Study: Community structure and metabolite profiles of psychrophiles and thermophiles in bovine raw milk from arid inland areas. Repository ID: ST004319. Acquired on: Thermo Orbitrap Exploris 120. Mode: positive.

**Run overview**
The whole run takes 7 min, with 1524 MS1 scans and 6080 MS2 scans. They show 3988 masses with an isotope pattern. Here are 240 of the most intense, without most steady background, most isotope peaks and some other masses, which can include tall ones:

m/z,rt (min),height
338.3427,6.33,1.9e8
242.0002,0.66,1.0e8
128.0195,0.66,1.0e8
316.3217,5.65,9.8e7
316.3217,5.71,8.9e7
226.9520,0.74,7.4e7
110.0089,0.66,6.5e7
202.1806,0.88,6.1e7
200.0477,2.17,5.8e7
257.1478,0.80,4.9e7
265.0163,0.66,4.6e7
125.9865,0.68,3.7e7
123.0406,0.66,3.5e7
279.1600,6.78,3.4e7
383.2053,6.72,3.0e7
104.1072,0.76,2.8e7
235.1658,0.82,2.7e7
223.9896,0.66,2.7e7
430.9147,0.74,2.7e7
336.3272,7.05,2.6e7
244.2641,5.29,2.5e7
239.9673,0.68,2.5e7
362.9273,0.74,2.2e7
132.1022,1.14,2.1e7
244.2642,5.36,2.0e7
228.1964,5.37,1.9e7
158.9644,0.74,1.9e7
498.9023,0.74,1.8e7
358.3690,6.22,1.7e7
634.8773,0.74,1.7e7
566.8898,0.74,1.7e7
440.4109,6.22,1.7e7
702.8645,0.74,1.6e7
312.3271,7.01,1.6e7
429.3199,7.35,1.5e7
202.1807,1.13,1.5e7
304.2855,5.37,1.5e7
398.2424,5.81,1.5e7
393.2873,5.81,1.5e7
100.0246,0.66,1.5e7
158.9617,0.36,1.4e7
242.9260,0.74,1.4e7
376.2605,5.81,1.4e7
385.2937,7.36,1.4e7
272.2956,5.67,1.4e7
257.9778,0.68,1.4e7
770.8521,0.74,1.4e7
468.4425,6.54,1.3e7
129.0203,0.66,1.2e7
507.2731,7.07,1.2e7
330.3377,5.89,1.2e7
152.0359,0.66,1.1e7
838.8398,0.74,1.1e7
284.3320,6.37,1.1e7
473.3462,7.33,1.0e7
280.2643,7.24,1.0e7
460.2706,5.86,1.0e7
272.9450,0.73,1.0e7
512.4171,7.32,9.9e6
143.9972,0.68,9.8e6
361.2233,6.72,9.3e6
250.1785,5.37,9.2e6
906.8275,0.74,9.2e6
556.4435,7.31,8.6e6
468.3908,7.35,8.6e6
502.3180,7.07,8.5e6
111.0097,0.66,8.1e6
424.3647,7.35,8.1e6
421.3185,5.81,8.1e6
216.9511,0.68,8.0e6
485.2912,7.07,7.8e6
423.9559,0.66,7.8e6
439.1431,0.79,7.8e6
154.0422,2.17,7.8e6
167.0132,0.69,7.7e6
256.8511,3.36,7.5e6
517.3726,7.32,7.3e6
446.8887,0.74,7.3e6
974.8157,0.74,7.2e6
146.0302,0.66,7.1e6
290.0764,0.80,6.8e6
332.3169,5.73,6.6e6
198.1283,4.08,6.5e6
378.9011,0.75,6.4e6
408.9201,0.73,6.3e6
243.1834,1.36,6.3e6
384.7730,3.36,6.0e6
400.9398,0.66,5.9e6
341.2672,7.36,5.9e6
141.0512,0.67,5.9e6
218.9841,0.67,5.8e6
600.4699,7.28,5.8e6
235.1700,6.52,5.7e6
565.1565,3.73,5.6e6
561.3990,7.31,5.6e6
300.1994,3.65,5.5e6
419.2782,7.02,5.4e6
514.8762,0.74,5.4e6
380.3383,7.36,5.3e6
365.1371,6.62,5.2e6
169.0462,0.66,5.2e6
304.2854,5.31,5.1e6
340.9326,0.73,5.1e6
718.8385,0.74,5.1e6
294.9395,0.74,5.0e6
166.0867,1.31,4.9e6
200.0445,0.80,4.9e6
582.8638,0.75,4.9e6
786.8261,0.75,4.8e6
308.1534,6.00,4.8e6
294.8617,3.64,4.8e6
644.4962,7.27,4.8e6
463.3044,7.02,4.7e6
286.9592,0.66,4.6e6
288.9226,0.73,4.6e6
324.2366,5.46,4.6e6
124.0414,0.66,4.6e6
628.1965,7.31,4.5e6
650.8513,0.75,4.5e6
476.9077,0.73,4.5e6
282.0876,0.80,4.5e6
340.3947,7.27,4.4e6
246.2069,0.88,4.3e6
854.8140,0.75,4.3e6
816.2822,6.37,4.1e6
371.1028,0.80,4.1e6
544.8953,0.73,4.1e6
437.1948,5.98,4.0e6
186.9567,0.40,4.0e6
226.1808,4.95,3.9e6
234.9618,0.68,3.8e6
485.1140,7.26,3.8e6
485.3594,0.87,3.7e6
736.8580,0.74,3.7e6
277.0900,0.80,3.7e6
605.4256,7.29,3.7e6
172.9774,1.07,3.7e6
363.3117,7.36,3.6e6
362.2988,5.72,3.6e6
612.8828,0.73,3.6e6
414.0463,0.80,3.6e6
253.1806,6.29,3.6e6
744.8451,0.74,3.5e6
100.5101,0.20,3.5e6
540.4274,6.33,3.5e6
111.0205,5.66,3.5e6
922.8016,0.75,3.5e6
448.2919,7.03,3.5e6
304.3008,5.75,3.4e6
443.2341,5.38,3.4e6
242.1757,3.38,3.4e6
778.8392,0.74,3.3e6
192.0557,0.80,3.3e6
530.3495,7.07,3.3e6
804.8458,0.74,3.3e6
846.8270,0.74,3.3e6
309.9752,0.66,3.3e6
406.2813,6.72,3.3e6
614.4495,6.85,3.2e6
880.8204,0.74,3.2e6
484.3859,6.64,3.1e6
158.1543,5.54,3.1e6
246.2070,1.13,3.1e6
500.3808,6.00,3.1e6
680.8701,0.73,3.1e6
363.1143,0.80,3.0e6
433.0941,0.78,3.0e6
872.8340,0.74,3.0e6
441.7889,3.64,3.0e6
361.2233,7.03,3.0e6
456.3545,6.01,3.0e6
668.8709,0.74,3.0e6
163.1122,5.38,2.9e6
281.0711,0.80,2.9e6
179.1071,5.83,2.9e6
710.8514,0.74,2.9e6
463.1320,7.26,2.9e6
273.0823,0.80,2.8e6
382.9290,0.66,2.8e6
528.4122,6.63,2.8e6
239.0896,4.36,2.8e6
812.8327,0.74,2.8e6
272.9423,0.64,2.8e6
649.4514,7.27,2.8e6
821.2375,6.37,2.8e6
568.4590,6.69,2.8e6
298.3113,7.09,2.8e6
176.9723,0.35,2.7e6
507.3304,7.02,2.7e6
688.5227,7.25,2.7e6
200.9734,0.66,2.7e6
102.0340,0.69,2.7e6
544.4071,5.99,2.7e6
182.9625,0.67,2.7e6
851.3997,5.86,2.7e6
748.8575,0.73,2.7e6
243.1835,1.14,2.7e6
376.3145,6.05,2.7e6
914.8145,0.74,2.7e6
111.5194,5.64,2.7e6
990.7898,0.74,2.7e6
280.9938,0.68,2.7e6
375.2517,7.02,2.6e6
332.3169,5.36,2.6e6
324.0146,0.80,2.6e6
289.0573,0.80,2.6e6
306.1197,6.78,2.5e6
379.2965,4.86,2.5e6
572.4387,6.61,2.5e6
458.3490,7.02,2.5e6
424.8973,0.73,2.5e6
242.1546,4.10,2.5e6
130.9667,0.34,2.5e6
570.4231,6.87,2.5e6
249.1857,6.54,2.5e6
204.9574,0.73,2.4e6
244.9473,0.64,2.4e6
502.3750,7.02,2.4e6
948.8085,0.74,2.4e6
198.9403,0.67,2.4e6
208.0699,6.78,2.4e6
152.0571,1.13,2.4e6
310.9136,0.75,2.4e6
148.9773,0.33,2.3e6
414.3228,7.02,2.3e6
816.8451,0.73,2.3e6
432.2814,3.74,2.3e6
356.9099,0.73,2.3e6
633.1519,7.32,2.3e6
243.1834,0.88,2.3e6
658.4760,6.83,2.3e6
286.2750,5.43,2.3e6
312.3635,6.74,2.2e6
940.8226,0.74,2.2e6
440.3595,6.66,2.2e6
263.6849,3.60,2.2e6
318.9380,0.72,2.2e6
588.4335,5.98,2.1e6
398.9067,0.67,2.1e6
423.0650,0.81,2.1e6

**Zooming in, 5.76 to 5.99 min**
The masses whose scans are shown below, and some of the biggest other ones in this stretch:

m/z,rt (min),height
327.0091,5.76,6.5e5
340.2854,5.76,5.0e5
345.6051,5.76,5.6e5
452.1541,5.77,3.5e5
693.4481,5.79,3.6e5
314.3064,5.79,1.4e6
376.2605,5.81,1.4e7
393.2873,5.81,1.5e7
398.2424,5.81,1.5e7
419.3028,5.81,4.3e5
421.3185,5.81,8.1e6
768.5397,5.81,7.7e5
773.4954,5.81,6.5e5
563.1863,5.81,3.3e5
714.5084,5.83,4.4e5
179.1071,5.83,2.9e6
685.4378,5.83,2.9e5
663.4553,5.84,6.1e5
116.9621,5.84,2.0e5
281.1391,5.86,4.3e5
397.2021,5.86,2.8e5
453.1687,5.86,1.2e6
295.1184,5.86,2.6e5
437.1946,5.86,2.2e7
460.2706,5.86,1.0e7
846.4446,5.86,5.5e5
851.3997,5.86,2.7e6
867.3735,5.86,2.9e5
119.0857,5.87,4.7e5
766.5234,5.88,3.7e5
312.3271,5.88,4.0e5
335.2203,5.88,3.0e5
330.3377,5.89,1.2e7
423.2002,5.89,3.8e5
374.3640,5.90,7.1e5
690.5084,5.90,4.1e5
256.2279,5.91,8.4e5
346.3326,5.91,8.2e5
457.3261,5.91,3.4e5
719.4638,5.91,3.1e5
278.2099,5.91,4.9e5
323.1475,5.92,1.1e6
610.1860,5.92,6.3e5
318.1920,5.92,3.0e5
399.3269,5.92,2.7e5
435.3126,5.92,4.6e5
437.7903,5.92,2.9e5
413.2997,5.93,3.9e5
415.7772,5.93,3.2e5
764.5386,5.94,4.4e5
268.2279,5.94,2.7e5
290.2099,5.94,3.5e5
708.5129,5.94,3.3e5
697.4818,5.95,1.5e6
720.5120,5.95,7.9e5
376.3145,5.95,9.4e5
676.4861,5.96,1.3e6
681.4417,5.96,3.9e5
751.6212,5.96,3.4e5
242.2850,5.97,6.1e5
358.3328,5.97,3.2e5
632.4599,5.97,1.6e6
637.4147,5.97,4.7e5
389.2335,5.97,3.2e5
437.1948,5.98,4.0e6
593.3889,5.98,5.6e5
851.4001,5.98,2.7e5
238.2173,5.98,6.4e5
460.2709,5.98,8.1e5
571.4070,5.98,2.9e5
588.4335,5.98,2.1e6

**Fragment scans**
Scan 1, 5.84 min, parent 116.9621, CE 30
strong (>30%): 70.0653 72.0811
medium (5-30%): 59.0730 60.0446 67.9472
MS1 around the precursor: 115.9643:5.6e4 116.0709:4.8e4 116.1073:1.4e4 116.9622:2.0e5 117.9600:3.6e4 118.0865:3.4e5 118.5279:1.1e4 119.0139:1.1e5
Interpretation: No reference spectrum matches. No formula scored well.

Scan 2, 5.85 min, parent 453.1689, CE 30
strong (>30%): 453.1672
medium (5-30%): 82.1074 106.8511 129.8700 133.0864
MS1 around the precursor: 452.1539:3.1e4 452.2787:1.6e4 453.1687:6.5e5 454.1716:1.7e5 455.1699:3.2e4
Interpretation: Composition C24H30KO6+; not identified further. This ion alone may not settle the call.

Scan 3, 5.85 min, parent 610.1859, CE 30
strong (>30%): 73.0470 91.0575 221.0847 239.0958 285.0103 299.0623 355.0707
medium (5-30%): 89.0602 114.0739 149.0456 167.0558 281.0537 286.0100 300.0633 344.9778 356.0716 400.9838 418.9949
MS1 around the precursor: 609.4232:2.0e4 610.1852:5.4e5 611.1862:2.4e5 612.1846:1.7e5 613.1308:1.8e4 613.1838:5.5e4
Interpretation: Likely siloxane background ion.

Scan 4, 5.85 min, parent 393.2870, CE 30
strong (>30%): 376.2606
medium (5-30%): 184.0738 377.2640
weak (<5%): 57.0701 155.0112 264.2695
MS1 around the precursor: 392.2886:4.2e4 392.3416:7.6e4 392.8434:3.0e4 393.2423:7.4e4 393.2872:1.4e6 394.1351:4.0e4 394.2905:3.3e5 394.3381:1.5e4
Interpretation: [M+NH4]+ of C21H33N3O3; best candidate, uncertain: CC(C)(C)C(=O)Nc1cc(NC(=O)C(C)(C)C)cc(NC(=O)C(C)(C)C)c1. This ion alone may not settle the call.

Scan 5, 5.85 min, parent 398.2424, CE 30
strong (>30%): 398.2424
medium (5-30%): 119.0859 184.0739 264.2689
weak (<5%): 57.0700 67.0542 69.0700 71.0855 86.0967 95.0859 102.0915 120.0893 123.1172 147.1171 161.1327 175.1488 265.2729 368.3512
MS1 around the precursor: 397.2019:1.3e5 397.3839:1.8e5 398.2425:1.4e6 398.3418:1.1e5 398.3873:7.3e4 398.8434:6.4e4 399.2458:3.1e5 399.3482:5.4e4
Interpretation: Elutes with scan 4, and together they fit one molecule, C21H33N3O3, as [M+NH4]+ there and [M+Na]+ here. Without that clue: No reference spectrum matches. No formula scored well. Small ions: 161.1327 C12H17+, 119.0859 C9H11+, 102.0915 C5H12NO+, 95.0859 C7H11+, 57.0700 C4H9+.

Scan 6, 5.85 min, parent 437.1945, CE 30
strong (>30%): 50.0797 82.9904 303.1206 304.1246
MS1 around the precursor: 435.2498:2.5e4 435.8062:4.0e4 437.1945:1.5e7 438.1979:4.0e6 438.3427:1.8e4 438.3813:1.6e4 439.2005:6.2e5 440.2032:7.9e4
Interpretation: Appears at about the same time as scan 2, and the two masses fit one molecule, C24H30O6, as [M+K]+ there and [M+Na]+ here. So this ion is probably C24H30NaO6+.

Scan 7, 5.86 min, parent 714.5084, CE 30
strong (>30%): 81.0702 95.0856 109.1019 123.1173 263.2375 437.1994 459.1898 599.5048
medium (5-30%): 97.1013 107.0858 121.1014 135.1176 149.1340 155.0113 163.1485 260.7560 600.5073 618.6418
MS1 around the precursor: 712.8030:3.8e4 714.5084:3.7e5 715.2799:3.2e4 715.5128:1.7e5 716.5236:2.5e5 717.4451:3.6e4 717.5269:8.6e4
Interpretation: Peaks explained: 123.1173 C9H15+, 109.1019 C8H13+, 95.0856 C7H11+, 81.0702 C6H9+. Tentative composition C39H73NO8P+.

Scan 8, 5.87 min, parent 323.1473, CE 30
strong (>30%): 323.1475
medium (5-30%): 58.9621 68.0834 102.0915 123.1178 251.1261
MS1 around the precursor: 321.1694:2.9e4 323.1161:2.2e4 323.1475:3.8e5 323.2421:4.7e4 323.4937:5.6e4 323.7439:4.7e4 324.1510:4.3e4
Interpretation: Composition C15H24NaO6+; not identified further. A better scan would help confirm this.

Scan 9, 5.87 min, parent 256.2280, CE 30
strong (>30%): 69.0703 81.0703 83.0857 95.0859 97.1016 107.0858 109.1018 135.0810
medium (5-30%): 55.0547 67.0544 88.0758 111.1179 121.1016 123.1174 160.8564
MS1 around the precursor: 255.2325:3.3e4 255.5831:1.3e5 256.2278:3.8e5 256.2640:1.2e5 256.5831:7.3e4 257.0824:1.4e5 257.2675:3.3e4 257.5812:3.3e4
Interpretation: Fragment formulas: 135.0810 C9H11O+, 107.0858 C8H11+, 95.0859 C7H11+, 83.0857 C6H11+, 81.0703 C6H9+, 69.0703 C5H9+. C15H30NO2+; most likely C15H26O2 as [M+NH4]+. No structure assigned.

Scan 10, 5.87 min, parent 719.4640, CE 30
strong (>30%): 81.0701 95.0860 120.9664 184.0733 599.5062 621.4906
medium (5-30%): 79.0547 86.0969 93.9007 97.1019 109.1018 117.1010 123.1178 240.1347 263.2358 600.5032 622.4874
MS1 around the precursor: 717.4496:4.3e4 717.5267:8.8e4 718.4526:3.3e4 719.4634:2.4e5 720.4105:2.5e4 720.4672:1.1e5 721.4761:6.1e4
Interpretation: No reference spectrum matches. No formula scored well. Small ions: 109.1018 C8H13+, 97.1019 C7H13+, 95.0860 C7H11+, 81.0701 C6H9+, 79.0547 C6H7+.

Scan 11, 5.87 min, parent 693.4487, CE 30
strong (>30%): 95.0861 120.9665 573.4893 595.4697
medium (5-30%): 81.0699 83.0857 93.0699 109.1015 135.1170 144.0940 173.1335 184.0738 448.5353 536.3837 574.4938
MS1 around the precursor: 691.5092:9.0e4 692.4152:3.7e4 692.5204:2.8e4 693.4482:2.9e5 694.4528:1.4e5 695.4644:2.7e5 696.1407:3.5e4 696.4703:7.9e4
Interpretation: Fragment formulas: 595.4697 C37H64NaO4+, 173.1335 C13H17+, 135.1170 C10H15+, 109.1015 C8H13+, 95.0861 C7H11+, 81.0699 C6H9+. Composition C37H67NaO8P+; not identified further.

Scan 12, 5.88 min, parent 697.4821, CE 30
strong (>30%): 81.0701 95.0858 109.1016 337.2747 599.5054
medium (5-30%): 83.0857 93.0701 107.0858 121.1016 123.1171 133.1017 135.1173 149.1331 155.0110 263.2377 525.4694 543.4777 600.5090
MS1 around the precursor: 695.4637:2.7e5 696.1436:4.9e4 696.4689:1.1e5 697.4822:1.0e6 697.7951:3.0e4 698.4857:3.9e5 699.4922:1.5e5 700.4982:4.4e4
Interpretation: A weak lead: PA 36:4, C39H69O8P, [M+H]+.

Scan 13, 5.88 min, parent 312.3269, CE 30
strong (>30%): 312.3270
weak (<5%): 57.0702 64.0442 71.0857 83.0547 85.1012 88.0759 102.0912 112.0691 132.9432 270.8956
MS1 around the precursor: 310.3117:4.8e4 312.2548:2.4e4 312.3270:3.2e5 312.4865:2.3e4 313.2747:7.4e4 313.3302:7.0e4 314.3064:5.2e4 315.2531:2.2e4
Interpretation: Fragments: 88.0759 C4H10NO+, 71.0857 C5H11+, 57.0702 C4H9+. Tentatively 4-hexadecylmorpholine, CCCCCCCCCCCCCCCCN1CCOCC1 or a related isomer (C20H41NO, [M+H]+).

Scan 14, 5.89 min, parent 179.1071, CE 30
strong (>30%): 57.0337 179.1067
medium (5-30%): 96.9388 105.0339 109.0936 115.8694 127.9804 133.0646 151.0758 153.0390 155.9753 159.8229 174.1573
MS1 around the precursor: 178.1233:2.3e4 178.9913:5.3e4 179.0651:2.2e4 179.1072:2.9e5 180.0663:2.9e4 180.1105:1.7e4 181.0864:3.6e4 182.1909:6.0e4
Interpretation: C11H15O2+; most likely C11H14O2 as [M+H]+. No structure assigned. A better scan would help confirm this.
Candidates for C11H14O2 [M+H]+, with the chance of each: 1-(4-ethoxyphenyl)propan-1-one, CCOc1ccc(C(=O)CC)cc1 (0.19) | something else (0.81)

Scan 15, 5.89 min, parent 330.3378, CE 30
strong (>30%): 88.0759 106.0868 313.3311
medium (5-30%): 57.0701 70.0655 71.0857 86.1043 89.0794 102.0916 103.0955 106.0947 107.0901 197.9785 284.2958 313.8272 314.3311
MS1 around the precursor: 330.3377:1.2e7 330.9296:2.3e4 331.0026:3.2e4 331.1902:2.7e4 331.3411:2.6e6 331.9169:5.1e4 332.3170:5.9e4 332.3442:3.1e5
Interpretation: Fragment formulas: 284.2958 C18H38NO+, 71.0857 C5H11+, 57.0701 C4H9+. Composition C20H44NO2+; not identified further. May be an in-source fragment.

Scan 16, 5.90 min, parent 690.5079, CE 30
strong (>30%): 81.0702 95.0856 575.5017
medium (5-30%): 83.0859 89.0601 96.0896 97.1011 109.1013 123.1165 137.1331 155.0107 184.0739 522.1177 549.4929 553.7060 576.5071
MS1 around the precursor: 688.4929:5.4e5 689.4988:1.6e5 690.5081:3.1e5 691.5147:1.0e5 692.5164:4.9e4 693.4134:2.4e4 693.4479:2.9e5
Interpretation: Composition C37H73NO8P+; not identified further.

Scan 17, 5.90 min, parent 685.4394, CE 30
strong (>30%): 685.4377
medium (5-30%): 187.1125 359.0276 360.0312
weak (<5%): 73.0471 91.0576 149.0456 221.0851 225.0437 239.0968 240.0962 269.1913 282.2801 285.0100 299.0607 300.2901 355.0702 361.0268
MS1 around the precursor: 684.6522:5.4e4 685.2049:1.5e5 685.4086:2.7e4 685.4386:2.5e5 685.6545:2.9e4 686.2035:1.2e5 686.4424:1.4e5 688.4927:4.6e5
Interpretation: Likely siloxane background ion. The spectrum may be mixed.

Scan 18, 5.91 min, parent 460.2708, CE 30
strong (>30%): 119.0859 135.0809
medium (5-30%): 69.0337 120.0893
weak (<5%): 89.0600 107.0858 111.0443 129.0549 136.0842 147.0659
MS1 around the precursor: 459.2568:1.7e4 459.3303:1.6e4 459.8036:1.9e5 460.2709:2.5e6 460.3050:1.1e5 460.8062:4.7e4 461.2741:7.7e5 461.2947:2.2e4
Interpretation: Fragment formulas: 135.0809 C9H11O+, 129.0549 C6H9O3+, 119.0859 C9H11+, 69.0337 C4H5O+. Precursor ion composition C26H38NO6+; no structure assigned.

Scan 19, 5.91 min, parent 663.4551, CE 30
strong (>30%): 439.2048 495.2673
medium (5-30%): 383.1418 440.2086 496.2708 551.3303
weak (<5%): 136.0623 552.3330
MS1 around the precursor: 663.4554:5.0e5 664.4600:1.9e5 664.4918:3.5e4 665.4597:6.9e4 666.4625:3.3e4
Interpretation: Assigned product ions: 551.3303 C34H48O4P+, 495.2673 C30H40O4P+, 439.2048 C26H32O4P+, 383.1418 C22H24O4P+. Likely Tris(2,4-di-tert-butylphenyl)phosphate, CC(C)(C)c1ccc(OP(=O)(Oc2ccc(C(C)(C)C)cc2C(C)(C)C)Oc2ccc(C(C)(C)C)cc2C(C)(C)C)c(C(C)(C)C)c1 (C42H63O4P, [M+H]+).
Candidates for C42H63O4P [M+H]+, with the chance of each: Tris(2,4-di-tert-butylphenyl)phosphate, CC(C)(C)c1ccc(OP(=O)(Oc2ccc(C(C)(C)C)cc2C(C)(C)C)Oc2ccc(C(C)(C)C)cc2C(C)(C)C)c(C(C)(C)C)c1 (0.83) | something else (0.17)

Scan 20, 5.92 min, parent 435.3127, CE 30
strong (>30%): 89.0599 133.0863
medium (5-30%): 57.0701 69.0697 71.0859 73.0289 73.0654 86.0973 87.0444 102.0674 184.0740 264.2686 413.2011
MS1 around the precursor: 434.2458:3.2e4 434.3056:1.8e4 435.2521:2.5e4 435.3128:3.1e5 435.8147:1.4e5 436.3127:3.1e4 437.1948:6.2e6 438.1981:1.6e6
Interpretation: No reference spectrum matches. No formula scored well. Small ions: 133.0863 C6H13O3+, 89.0599 C4H9O2+, 73.0654 C4H9O+, 71.0859 C5H11+, 57.0701 C4H9+. Commonly read as 133.0863 (polyethylene glycol unit), 89.0599 (polyethylene glycol unit), though other structures fit.

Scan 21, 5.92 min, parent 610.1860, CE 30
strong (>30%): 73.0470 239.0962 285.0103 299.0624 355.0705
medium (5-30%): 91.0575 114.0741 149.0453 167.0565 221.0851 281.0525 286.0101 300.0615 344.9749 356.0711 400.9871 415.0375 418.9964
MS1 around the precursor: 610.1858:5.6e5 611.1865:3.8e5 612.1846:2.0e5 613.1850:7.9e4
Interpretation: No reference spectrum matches. No formula scored well. Small ions: 167.0565 C6H7N4O2+, 149.0453 C5H9O5+.

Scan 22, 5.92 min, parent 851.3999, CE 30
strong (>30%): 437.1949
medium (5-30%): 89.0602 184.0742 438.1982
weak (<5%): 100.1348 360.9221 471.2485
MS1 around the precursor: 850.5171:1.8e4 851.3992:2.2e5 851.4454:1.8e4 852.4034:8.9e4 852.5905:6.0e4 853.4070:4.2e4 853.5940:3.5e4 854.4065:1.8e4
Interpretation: Comes out with scan 2, and together they fit one molecule, C24H30O6, as [M+K]+ there and [2M+Na]+ here. So this ion is probably C48H60NaO12+.

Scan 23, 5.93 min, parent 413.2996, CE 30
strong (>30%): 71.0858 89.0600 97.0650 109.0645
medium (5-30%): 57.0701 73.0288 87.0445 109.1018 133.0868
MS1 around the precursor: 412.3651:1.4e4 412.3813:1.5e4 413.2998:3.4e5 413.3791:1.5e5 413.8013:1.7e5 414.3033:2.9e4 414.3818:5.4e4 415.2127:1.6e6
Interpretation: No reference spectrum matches. No formula scored well. Small ions: 109.1018 C8H13+, 97.0650 C6H9O+, 89.0600 C4H9O2+, 71.0858 C5H11+, 57.0701 C4H9+. Commonly read as 89.0600 (polyethylene glycol unit), though other structures fit.

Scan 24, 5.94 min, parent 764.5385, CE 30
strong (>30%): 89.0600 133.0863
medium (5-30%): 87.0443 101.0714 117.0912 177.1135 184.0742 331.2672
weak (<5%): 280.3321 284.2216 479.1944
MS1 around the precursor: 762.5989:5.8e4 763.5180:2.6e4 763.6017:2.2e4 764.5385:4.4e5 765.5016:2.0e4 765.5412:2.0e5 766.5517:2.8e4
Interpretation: Tentative composition C36H78NO15+.
Candidates for C36H74O15 [M+NH4]+, with the chance of each: CCCCCCCCOCCOCCOCCOCCOCCOCCOCCOCCOCCOCCOCCOCCOCCOCCO (0.43) | something else (0.57)

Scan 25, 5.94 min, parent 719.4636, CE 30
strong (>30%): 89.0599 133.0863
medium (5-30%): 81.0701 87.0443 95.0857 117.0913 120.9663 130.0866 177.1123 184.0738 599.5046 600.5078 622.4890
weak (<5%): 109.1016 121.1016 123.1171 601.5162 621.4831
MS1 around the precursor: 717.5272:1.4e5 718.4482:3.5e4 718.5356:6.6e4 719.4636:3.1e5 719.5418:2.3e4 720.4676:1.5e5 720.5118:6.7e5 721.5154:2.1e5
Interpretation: A weak lead: PA 36:4, C39H69O8P, [M+Na]+. This ion alone may not settle the call.

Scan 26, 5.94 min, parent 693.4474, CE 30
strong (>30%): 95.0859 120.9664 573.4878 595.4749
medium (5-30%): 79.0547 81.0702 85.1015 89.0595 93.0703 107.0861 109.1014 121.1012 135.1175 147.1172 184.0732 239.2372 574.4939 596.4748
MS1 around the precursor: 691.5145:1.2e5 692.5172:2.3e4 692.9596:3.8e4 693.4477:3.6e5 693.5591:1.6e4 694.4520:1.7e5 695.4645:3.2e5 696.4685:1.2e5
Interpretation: Fragment formulas: 573.4878 C35H66NaO4+, 109.1014 C8H13+, 95.0859 C7H11+, 81.0702 C6H9+. Composition C37H67NaO8P+; not identified further. Likely class: Glycerophospholipids.

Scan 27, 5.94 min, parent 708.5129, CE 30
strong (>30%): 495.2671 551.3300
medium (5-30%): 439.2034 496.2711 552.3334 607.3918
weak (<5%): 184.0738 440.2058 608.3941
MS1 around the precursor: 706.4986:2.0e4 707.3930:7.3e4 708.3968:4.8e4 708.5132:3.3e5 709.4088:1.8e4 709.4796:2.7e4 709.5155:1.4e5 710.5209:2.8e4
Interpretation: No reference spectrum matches. Ranked ion formulas (unconfirmed): C44H71NO4P+, score 0.31.

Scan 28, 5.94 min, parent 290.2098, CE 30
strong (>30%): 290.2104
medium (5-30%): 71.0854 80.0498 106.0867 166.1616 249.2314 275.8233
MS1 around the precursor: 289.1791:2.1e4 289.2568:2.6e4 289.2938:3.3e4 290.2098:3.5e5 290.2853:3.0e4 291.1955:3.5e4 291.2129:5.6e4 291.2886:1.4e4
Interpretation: Composition C16H29NNaO2+; not identified further. This ion alone may not settle the call.

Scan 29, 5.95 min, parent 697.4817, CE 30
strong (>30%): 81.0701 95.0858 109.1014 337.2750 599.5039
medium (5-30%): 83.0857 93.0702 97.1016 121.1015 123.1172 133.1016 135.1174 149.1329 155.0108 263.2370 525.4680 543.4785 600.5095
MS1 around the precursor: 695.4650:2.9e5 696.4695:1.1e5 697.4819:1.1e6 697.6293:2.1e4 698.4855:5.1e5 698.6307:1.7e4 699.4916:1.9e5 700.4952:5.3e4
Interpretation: Peaks explained: 599.5039 C39H67O4+, 95.0858 C7H11+. A weak lead: PA 36:4, C39H69O8P, [M+H]+.

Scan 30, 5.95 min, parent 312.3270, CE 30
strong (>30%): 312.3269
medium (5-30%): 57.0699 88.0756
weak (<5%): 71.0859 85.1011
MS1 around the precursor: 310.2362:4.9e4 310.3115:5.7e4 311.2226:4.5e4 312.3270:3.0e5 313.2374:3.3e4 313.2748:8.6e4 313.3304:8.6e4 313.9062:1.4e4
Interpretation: Assigned ions: 88.0756 C4H10NO+, 71.0859 C5H11+, 57.0699 C4H9+. C20H42NO+; most likely C20H41NO as [M+H]+. No structure assigned.
Candidates for C20H41NO [M+H]+, with the chance of each: 4-hexadecylmorpholine, CCCCCCCCCCCCCCCCN1CCOCC1 (0.13) | something else (0.87)

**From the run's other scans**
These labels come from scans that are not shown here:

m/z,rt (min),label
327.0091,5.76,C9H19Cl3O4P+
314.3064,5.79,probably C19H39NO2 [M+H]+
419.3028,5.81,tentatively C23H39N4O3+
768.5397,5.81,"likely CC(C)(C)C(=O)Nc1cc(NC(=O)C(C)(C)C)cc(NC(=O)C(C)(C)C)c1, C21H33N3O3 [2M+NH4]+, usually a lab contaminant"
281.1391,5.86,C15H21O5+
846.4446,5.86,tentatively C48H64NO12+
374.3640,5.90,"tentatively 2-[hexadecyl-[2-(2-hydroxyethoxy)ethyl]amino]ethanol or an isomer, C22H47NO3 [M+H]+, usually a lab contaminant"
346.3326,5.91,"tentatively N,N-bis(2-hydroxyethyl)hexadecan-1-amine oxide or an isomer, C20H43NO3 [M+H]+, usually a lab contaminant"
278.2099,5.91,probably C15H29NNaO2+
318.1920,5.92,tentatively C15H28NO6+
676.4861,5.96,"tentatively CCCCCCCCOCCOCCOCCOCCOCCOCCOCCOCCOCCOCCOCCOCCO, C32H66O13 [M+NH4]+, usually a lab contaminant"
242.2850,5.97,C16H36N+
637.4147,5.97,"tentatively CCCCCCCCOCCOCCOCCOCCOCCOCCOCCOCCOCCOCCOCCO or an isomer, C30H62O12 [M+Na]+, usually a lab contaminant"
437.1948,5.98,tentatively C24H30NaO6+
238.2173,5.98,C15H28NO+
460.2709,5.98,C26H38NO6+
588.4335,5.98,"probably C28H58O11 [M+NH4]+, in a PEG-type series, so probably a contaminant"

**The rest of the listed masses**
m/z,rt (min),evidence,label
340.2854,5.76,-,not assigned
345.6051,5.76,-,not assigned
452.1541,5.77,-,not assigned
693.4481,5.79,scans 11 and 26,C37H67NaO8P+
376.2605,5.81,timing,"probably [M+H]+ of the molecule that gives 768.5397 (C21H33N3O3), usually a lab contaminant"
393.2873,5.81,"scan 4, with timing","probably [M+NH4]+ of the molecule that gives 768.5397 (C21H33N3O3), usually a lab contaminant"
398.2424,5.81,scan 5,not assigned
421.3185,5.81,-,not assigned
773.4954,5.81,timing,"probably [2M+Na]+ of the molecule that gives 768.5397 (C21H33N3O3), usually a lab contaminant"
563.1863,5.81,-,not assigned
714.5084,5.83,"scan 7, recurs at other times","tentatively C39H73NO8P+ (perhaps background, or a peak's tail)"
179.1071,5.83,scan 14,probably C11H14O2 [M+H]+
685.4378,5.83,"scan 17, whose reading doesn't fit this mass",not assigned
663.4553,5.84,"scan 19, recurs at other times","likely Tris(2,4-di-tert-butylphenyl)phosphate, C42H63O4P [M+H]+, usually a lab contaminant (perhaps background, or a peak's tail)"
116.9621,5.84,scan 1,not assigned
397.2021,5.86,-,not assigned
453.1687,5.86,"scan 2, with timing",probably [M+K]+ of the molecule that gives 437.1946 (tentatively C24H30O6)
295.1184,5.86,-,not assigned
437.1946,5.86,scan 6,"tentatively C24H30NaO6+, which with 453.1687, 851.3997 and 867.3735 fits [M+Na]+ of C24H30O6"
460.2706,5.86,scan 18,C26H38NO6+
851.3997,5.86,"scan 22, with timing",probably [2M+Na]+ of the molecule that gives 437.1946 (tentatively C24H30O6)
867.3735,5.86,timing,probably [2M+K]+ of the molecule that gives 437.1946 (tentatively C24H30O6)
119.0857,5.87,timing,probably an in-source fragment of the molecule that gives 460.2706 (C26H38NO6+)
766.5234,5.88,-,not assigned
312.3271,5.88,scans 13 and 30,"tentatively 4-hexadecylmorpholine or an isomer, C20H41NO [M+H]+, usually a lab contaminant"
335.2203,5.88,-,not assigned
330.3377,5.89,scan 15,C20H44NO2+
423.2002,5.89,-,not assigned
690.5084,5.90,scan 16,C37H73NO8P+
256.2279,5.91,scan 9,probably C15H26O2 [M+NH4]+
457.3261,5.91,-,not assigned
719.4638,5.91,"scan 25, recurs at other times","tentatively PA 36:4, C39H69O8P [M+Na]+ (perhaps background, or a peak's tail)"
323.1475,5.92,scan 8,probably C15H24NaO6+
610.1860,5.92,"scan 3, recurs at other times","probably a siloxane background ion (perhaps background, or a peak's tail)"
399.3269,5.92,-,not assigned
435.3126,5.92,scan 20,not assigned
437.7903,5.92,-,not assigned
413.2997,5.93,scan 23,not assigned
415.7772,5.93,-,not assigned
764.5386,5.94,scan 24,"tentatively C36H78NO15+, in a PEG-type series, so probably a contaminant"
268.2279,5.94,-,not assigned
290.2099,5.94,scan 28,probably C16H29NNaO2+
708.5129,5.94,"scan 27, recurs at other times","not assigned (perhaps background, or a peak's tail)"
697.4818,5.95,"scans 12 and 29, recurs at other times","tentatively PA 36:4, C39H69O8P [M+H]+ (perhaps background, or a peak's tail)"
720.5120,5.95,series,"likely an ethoxylated polymer, in a series with steps of C2H4O"
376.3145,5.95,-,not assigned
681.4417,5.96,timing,"probably [M+Na]+ of the molecule that gives 676.4861 (C32H66O13), usually a lab contaminant"
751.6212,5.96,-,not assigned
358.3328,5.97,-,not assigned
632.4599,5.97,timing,"probably [M+NH4]+ of the molecule that gives 637.4147 (tentatively CCCCCCCCOCCOCCOCCOCCOCCOCCOCCOCCOCCOCCOCCO or an isomer), usually a lab contaminant"
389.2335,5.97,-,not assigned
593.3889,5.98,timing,"probably [M+Na]+ of the molecule that gives 588.4335 (C28H58O11), in a PEG-type series, so probably a contaminant"
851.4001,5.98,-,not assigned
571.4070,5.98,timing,"probably [M+H]+ of the molecule that gives 588.4335 (C28H58O11), in a PEG-type series, so probably a contaminant"

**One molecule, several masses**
- At 5.81 min, 4 masses probably come from one molecule, likely CC(C)(C)C(=O)Nc1cc(NC(=O)C(C)(C)C)cc(NC(=O)C(C)(C)C)c1 (C21H33N3O3), usually a lab contaminant: 768.5397 [2M+NH4]+, 376.2605 [M+H]+, 393.2873 [M+NH4]+ and 773.4954 [2M+Na]+.
- At 5.86 min, 4 masses probably come from one molecule, C24H30O6: 437.1946 [M+Na]+, 453.1687 [M+K]+, 851.3997 [2M+Na]+ and 867.3735 [2M+K]+.
- At 5.96 min, 2 masses probably come from one molecule, tentatively CCCCCCCCOCCOCCOCCOCCOCCOCCOCCOCCOCCOCCOCCOCCO (C32H66O13), usually a lab contaminant: 676.4861 [M+NH4]+ and 681.4417 [M+Na]+.
- At 5.97 min, 2 masses probably come from one molecule, tentatively CCCCCCCCOCCOCCOCCOCCOCCOCCOCCOCCOCCOCCOCCO or an isomer (C30H62O12), usually a lab contaminant: 637.4147 [M+Na]+ and 632.4599 [M+NH4]+.
- At 5.98 min, 3 masses probably come from one molecule, C28H58O11, in a PEG-type series, so probably a contaminant: 588.4335 [M+NH4]+, 571.4070 [M+H]+ and 593.3889 [M+Na]+.